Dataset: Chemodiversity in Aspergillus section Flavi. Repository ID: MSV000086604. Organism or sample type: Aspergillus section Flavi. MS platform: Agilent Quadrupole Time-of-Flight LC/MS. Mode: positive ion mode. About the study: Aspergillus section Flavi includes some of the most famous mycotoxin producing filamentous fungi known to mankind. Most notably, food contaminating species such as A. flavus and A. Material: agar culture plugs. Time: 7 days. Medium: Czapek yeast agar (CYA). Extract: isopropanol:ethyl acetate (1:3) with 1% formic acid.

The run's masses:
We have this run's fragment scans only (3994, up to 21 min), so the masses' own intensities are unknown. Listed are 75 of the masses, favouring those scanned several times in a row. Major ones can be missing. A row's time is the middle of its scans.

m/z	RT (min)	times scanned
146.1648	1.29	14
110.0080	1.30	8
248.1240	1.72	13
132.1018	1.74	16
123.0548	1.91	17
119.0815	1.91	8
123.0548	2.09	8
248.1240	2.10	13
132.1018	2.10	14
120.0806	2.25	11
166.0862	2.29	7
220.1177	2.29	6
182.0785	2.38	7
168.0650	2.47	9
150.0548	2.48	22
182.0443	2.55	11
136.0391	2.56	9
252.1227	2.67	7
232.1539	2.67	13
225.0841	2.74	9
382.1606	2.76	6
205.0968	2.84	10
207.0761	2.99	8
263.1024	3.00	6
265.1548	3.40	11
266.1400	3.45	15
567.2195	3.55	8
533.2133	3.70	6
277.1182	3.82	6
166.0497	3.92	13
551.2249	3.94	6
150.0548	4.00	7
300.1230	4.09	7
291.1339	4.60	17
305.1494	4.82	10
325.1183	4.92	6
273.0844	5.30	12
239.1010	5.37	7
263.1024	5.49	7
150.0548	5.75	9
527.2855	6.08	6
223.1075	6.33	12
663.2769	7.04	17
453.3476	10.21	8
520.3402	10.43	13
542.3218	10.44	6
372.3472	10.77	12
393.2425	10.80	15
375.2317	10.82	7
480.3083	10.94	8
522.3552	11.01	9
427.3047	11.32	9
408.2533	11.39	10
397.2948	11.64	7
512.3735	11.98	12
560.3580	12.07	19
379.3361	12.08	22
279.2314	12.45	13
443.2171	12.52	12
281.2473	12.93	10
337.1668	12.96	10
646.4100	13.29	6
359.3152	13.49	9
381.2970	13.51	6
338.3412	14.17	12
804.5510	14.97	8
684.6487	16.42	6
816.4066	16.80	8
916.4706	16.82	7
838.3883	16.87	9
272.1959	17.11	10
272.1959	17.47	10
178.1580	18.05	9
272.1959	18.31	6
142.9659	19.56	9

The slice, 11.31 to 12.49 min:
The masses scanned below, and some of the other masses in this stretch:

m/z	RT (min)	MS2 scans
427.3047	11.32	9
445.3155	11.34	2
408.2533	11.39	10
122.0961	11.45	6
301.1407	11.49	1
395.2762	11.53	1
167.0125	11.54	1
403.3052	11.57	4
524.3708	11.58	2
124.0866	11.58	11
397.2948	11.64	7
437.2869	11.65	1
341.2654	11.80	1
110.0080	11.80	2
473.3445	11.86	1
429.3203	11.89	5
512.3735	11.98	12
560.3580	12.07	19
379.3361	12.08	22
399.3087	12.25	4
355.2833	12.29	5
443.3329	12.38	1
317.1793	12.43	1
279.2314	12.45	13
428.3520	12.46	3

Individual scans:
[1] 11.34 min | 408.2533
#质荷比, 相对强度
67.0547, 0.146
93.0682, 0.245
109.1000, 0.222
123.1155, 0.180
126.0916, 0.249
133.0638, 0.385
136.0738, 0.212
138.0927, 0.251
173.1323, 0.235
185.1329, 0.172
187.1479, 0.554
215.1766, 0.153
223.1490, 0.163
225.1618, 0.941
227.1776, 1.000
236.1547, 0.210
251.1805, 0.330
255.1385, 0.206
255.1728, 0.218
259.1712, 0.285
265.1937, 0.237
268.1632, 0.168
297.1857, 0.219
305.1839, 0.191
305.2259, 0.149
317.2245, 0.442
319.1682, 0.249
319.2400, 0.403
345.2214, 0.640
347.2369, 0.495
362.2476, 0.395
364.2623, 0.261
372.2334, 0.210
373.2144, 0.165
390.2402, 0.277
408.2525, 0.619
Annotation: Ion formula probably C26H34NO3+. Confidence 0.84.
Structure candidates for C26H35NO4 [M+H-H2O]+, most likely first:
- 0.17 Piriprost, CCCCCC(O)C=CC1c2cc(CCCCC(=O)O)n(-c3ccccc3)c2CC1O
- 0.83 none of these
Annotated peaks:
- m/z 67.0547 C5H7+
- m/z 109.1000 C8H13+
- m/z 126.0916 C7H12NO+
- m/z 133.0638 C9H9O+
- m/z 173.1323 C13H17+
- m/z 185.1329 C14H17+
- m/z 187.1479 C14H19+
- m/z 227.1776 C17H23+
- m/z 236.1547 C18H20+•
- m/z 255.1385 C17H19O2+
- m/z 255.1728 C18H23O+
- m/z 265.1937 C20H25+
- m/z 297.1857 C20H25O2+
- m/z 305.2259 C23H29+
- m/z 317.2245 C24H29+ (loss of C2H5NO3)
- m/z 319.1682 C22H23O2+ (loss of C4H11NO)
- m/z 319.2400 C24H31+ (loss of C2H3NO3)
- m/z 345.2214 C25H29O+ (loss of CH5NO2)
- m/z 347.2369 C25H31O+ (loss of CH3NO2)
- m/z 362.2476 C25H32NO+ (loss of CH2O2)
- m/z 364.2623 C25H34NO+ (loss of CO2)
- m/z 372.2334 C26H30NO+ (loss of 2 H2O)
- m/z 373.2144 C26H29O2+ (loss of H2O + NH3)
- m/z 390.2402 C26H32NO2+ (loss of H2O)
- m/z 408.2525 precursor

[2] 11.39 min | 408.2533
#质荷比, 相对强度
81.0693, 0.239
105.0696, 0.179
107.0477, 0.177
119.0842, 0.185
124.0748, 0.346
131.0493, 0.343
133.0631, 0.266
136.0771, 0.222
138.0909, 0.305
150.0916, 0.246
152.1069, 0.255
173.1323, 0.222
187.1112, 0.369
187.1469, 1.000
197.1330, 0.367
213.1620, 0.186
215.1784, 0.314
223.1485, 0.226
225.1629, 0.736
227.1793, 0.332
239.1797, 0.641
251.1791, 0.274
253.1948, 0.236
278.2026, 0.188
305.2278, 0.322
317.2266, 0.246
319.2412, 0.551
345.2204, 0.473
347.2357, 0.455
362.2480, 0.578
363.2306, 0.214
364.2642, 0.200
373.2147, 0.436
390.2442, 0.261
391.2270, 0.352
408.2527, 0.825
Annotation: Ion formula probably C26H34NO3+. Confidence 0.80.
Annotated peaks:
- m/z 81.0693 C6H9+
- m/z 105.0696 C8H9+
- m/z 124.0748 C7H10NO+
- m/z 131.0493 C9H7O+
- m/z 138.0909 C8H12NO+
- m/z 150.0916 C9H12NO+
- m/z 152.1069 C9H14NO+
- m/z 173.1323 C13H17+
- m/z 187.1112 C13H15O+
- m/z 187.1469 C14H19+
- m/z 197.1330 C15H17+
- m/z 213.1620 C16H21+
- m/z 215.1784 C16H23+
- m/z 223.1485 C17H19+
- m/z 225.1629 C17H21+
- m/z 227.1793 C17H23+
- m/z 239.1797 C18H23+
- m/z 251.1791 C19H23+
- m/z 253.1948 C19H25+
- m/z 278.2026 C21H26+•
- m/z 317.2266 C24H29+ (loss of C2H5NO3)
- m/z 319.2412 C24H31+ (loss of C2H3NO3)
- m/z 345.2204 C25H29O+ (loss of CH5NO2)
- m/z 347.2357 C25H31O+ (loss of CH3NO2)
- m/z 362.2480 C25H32NO+ (loss of CH2O2)
- m/z 363.2306 C25H31O2+ (loss of CH3NO)
- m/z 364.2642 C25H34NO+ (loss of CO2)
- m/z 373.2147 C26H29O2+ (loss of H2O + NH3)
- m/z 391.2270 C26H31O3+ (loss of NH3)
- m/z 408.2527 precursor

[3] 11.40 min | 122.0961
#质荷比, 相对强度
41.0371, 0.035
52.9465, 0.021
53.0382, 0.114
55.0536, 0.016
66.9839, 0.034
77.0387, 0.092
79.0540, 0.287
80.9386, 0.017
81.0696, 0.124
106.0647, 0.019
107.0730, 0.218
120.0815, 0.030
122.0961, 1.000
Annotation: The ion is C8H12N+. Confidence 1.00. Class: Pyridines and derivatives.
Annotated peaks:
- m/z 53.0382 C4H5+ (loss of C4H7N)
- m/z 55.0536 C4H7+ (loss of C4H5N)
- m/z 77.0387 C6H5+ (loss of C2H7N)
- m/z 79.0540 C6H7+ (loss of C2H5N)
- m/z 81.0696 C6H9+ (loss of C2H3N)
- m/z 106.0647 C7H8N+ (loss of CH4)
- m/z 107.0730 C7H9N+•
- m/z 122.0961 precursor

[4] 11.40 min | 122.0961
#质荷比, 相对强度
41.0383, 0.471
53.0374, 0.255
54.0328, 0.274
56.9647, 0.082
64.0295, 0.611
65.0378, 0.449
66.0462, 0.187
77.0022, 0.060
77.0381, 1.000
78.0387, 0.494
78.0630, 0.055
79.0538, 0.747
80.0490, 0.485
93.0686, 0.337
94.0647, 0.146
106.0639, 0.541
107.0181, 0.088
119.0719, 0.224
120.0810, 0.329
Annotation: Likely formula C8H11N ([M+H]+, ion C8H12N+). Confidence 0.93. Class: Pyridines and derivatives.
Structure candidates for C8H11N [M+H]+, most likely first:
- 0.28 2,4,6-Trimethylpyridine, Cc1cc(C)nc(C)c1
- 0.06 2,3,6-trimethylpyridine, Cc1ccc(C)c(C)n1
- 0.04 2,3,5-Trimethylpyridine, Cc1cnc(C)c(C)c1
- 0.62 none of these
Annotated peaks:
- m/z 41.0383 C3H5+ (loss of C5H7N)
- m/z 53.0374 C4H5+ (loss of C4H7N)
- m/z 54.0328 C3H4N+ (loss of C5H8)
- m/z 65.0378 C5H5+ (loss of C3H7N)
- m/z 77.0381 C6H5+ (loss of C2H7N)
- m/z 79.0538 C6H7+ (loss of C2H5N)
- m/z 80.0490 C5H6N+ (loss of C3H6)
- m/z 94.0647 C6H8N+ (loss of C2H4)
- m/z 106.0639 C7H8N+ (loss of CH4)

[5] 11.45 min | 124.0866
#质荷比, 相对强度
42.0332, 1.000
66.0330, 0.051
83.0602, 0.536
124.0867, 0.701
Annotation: The ion is C6H10N3+. Confidence 0.98.
Annotated peaks:
- m/z 42.0332 C2H4N+ (loss of C4H6N2)
- m/z 66.0330 C4H4N+ (loss of C2H6N2)
- m/z 83.0602 C4H7N2+ (loss of C2H3N)
- m/z 124.0867 precursor

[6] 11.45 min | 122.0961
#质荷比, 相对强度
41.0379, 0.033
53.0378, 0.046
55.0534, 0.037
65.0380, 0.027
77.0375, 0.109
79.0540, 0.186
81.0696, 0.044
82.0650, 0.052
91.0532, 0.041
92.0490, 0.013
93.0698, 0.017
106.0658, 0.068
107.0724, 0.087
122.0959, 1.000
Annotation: Likely formula C8H11N ([M+H]+, ion C8H12N+). Confidence 0.96. Class: Pyridines and derivatives.
Structure candidates for C8H11N [M+H]+, most likely first:
- 0.48 2,4,6-Trimethylpyridine, Cc1cc(C)nc(C)c1
- 0.06 2,3,6-trimethylpyridine, Cc1ccc(C)c(C)n1
- 0.46 none of these
Annotated peaks:
- m/z 41.0379 C3H5+ (loss of C5H7N)
- m/z 53.0378 C4H5+ (loss of C4H7N)
- m/z 55.0534 C4H7+ (loss of C4H5N)
- m/z 65.0380 C5H5+ (loss of C3H7N)
- m/z 77.0375 C6H5+ (loss of C2H7N)
- m/z 79.0540 C6H7+ (loss of C2H5N)
- m/z 81.0696 C6H9+ (loss of C2H3N)
- m/z 82.0650 C5H8N+ (loss of C3H4)
- m/z 91.0532 C7H7+ (loss of CH5N)
- m/z 92.0490 C6H6N+ (loss of C2H6)
- m/z 93.0698 C7H9+ (loss of CH3N)
- m/z 106.0658 C7H8N+ (loss of CH4)
- m/z 107.0724 C7H9N+•
- m/z 122.0959 precursor

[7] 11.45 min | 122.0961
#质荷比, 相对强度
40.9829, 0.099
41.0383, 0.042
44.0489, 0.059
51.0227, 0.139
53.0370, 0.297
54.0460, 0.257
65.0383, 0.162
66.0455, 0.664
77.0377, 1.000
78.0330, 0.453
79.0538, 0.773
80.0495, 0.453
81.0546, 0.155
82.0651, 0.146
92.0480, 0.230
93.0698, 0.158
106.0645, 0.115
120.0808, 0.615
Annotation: Likely formula C8H11N ([M+H]+, ion C8H12N+). Confidence 0.95.
Structure candidates for C8H11N [M+H]+, most likely first:
- 0.28 2,4,6-Trimethylpyridine, Cc1cc(C)nc(C)c1
- 0.06 2,3,6-trimethylpyridine, Cc1ccc(C)c(C)n1
- 0.04 2,3,5-Trimethylpyridine, Cc1cnc(C)c(C)c1
- 0.62 none of these
Annotated peaks:
- m/z 41.0383 C3H5+ (loss of C5H7N)
- m/z 44.0489 C2H6N+ (loss of C6H6)
- m/z 51.0227 C4H3+ (loss of C4H9N)
- m/z 65.0383 C5H5+ (loss of C3H7N)
- m/z 77.0377 C6H5+ (loss of C2H7N)
- m/z 78.0330 C5H4N+ (loss of C3H8)
- m/z 79.0538 C6H7+ (loss of C2H5N)
- m/z 80.0495 C5H6N+ (loss of C3H6)
- m/z 82.0651 C5H8N+ (loss of C3H4)
- m/z 93.0698 C7H9+ (loss of CH3N)
- m/z 106.0645 C7H8N+ (loss of CH4)

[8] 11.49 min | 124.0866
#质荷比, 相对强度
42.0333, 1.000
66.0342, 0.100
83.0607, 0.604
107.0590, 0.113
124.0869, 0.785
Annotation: The ion is C6H10N3+. Confidence 1.00.
Annotated peaks:
- m/z 42.0333 C2H4N+ (loss of C4H6N2)
- m/z 66.0342 C4H4N+ (loss of C2H6N2)
- m/z 83.0607 C4H7N2+ (loss of C2H3N)
- m/z 124.0869 precursor

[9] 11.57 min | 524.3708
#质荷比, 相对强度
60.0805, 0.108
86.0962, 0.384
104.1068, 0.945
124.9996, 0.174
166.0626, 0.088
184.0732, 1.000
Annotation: LPC 18:0, C26H54NO7P, [M+H]+; lysophosphatidylcholine by its class-specific fragments.
Annotated peaks:
- m/z 60.0805 C3H10N+
- m/z 86.0962 C5H12N+
- m/z 104.1068 C5H14NO+
- m/z 124.9996 C2H6O4P+
- m/z 166.0626 C5H13NO3P+
- m/z 184.0732 C5H15NO4P+

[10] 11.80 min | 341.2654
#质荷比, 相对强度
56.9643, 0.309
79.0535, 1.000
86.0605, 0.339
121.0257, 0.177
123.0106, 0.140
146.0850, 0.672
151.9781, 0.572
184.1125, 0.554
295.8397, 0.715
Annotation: Low-mass fragments fit 86.0605 C4H8NO+, 79.0535 C6H7+. Formula: undetermined. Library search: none.

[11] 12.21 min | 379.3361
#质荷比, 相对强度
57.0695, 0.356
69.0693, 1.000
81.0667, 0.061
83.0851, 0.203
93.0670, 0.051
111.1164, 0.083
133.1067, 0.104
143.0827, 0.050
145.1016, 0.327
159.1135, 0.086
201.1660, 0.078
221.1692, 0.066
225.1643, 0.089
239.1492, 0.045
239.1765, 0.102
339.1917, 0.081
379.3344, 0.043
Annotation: The ion is C28H43+. Confidence 0.99. Class: Steroids and steroid derivatives.
Annotated peaks:
- m/z 57.0695 C4H9+
- m/z 69.0693 C5H9+
- m/z 83.0851 C6H11+
- m/z 111.1164 C8H15+
- m/z 145.1016 C11H13+
- m/z 225.1643 C17H21+
- m/z 379.3344 precursor

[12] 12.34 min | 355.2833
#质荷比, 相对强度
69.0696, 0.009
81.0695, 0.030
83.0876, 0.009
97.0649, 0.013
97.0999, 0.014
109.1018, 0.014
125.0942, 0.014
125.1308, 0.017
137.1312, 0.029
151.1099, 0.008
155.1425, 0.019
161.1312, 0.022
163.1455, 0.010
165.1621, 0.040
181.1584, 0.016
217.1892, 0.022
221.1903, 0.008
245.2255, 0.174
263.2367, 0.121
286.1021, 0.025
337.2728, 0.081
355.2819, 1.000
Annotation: Tentative: MG 18:2 (C21H38O4, [M+H]+). Compound class: monoacylglycerol.
Annotated peaks:
- m/z 81.0695 C6H9+
- m/z 97.0649 C6H9O+
- m/z 109.1018 C8H13+
- m/z 137.1312 C10H17+
- m/z 155.1425 C10H19O+
- m/z 161.1312 C12H17+
- m/z 181.1584 C12H21O+
- m/z 245.2255 C18H29+
- m/z 263.2367 C18H31O+ (loss of C3H8O3)
- m/z 337.2728 C21H37O3+ (loss of H2O)
- m/z 355.2819 precursor

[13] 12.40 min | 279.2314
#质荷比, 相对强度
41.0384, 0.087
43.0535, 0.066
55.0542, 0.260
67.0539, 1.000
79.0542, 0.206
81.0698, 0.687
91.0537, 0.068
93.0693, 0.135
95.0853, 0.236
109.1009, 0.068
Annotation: [M+H]+ of FA 18:3, C18H30O2; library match, given at the level the spectrum supports.
Annotated peaks:
- m/z 55.0542 C4H7+
- m/z 67.0539 C5H7+
- m/z 79.0542 C6H7+
- m/z 81.0698 C6H9+
- m/z 93.0693 C7H9+
- m/z 95.0853 C7H11+
- m/z 109.1009 C8H13+

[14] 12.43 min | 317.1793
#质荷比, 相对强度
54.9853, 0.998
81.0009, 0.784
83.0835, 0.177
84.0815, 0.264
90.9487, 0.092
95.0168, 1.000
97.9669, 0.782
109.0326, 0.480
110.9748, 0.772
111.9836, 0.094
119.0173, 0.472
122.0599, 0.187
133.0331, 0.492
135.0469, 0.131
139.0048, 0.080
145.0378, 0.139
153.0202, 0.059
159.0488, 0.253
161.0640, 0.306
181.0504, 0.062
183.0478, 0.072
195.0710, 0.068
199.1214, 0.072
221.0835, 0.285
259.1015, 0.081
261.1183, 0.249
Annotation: Low-mass fragments fit 84.0815 C5H10N+. Commonly read as 84.0815 (lysine or pipecolate immonium), though other structures fit. Formula: undetermined. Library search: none.

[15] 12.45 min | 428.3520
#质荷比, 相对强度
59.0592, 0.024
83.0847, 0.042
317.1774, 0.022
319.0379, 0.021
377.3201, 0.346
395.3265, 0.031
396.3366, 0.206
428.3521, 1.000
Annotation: Ion formula probably C28H46NO2+.

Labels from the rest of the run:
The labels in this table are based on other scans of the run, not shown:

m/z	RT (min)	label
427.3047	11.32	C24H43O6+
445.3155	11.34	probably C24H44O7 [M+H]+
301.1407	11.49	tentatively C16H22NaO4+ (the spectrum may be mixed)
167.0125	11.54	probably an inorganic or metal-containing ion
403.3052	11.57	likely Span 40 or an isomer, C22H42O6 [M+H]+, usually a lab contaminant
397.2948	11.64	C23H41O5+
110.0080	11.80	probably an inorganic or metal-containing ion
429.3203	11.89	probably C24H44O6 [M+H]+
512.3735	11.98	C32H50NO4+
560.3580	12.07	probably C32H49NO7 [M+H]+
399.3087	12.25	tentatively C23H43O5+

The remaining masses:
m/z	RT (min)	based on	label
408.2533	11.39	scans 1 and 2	tentatively C26H34NO3+
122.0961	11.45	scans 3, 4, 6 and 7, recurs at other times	probably C8H11N [M+H]+ (perhaps background, or a peak's tail)
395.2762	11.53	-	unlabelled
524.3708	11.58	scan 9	LPC 18:0, C26H54NO7P [M+H]+
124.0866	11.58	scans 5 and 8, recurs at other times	C6H10N3+ (perhaps background, or a peak's tail)
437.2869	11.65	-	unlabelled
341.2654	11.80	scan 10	unlabelled
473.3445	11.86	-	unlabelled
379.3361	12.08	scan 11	C28H43+
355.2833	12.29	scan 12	tentatively MG 18:2 or an isomer, C21H38O4 [M+H]+
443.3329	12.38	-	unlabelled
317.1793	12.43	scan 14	unlabelled
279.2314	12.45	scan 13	putatively FA 18:3, C18H30O2 [M+H]+
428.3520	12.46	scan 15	tentatively C28H46NO2+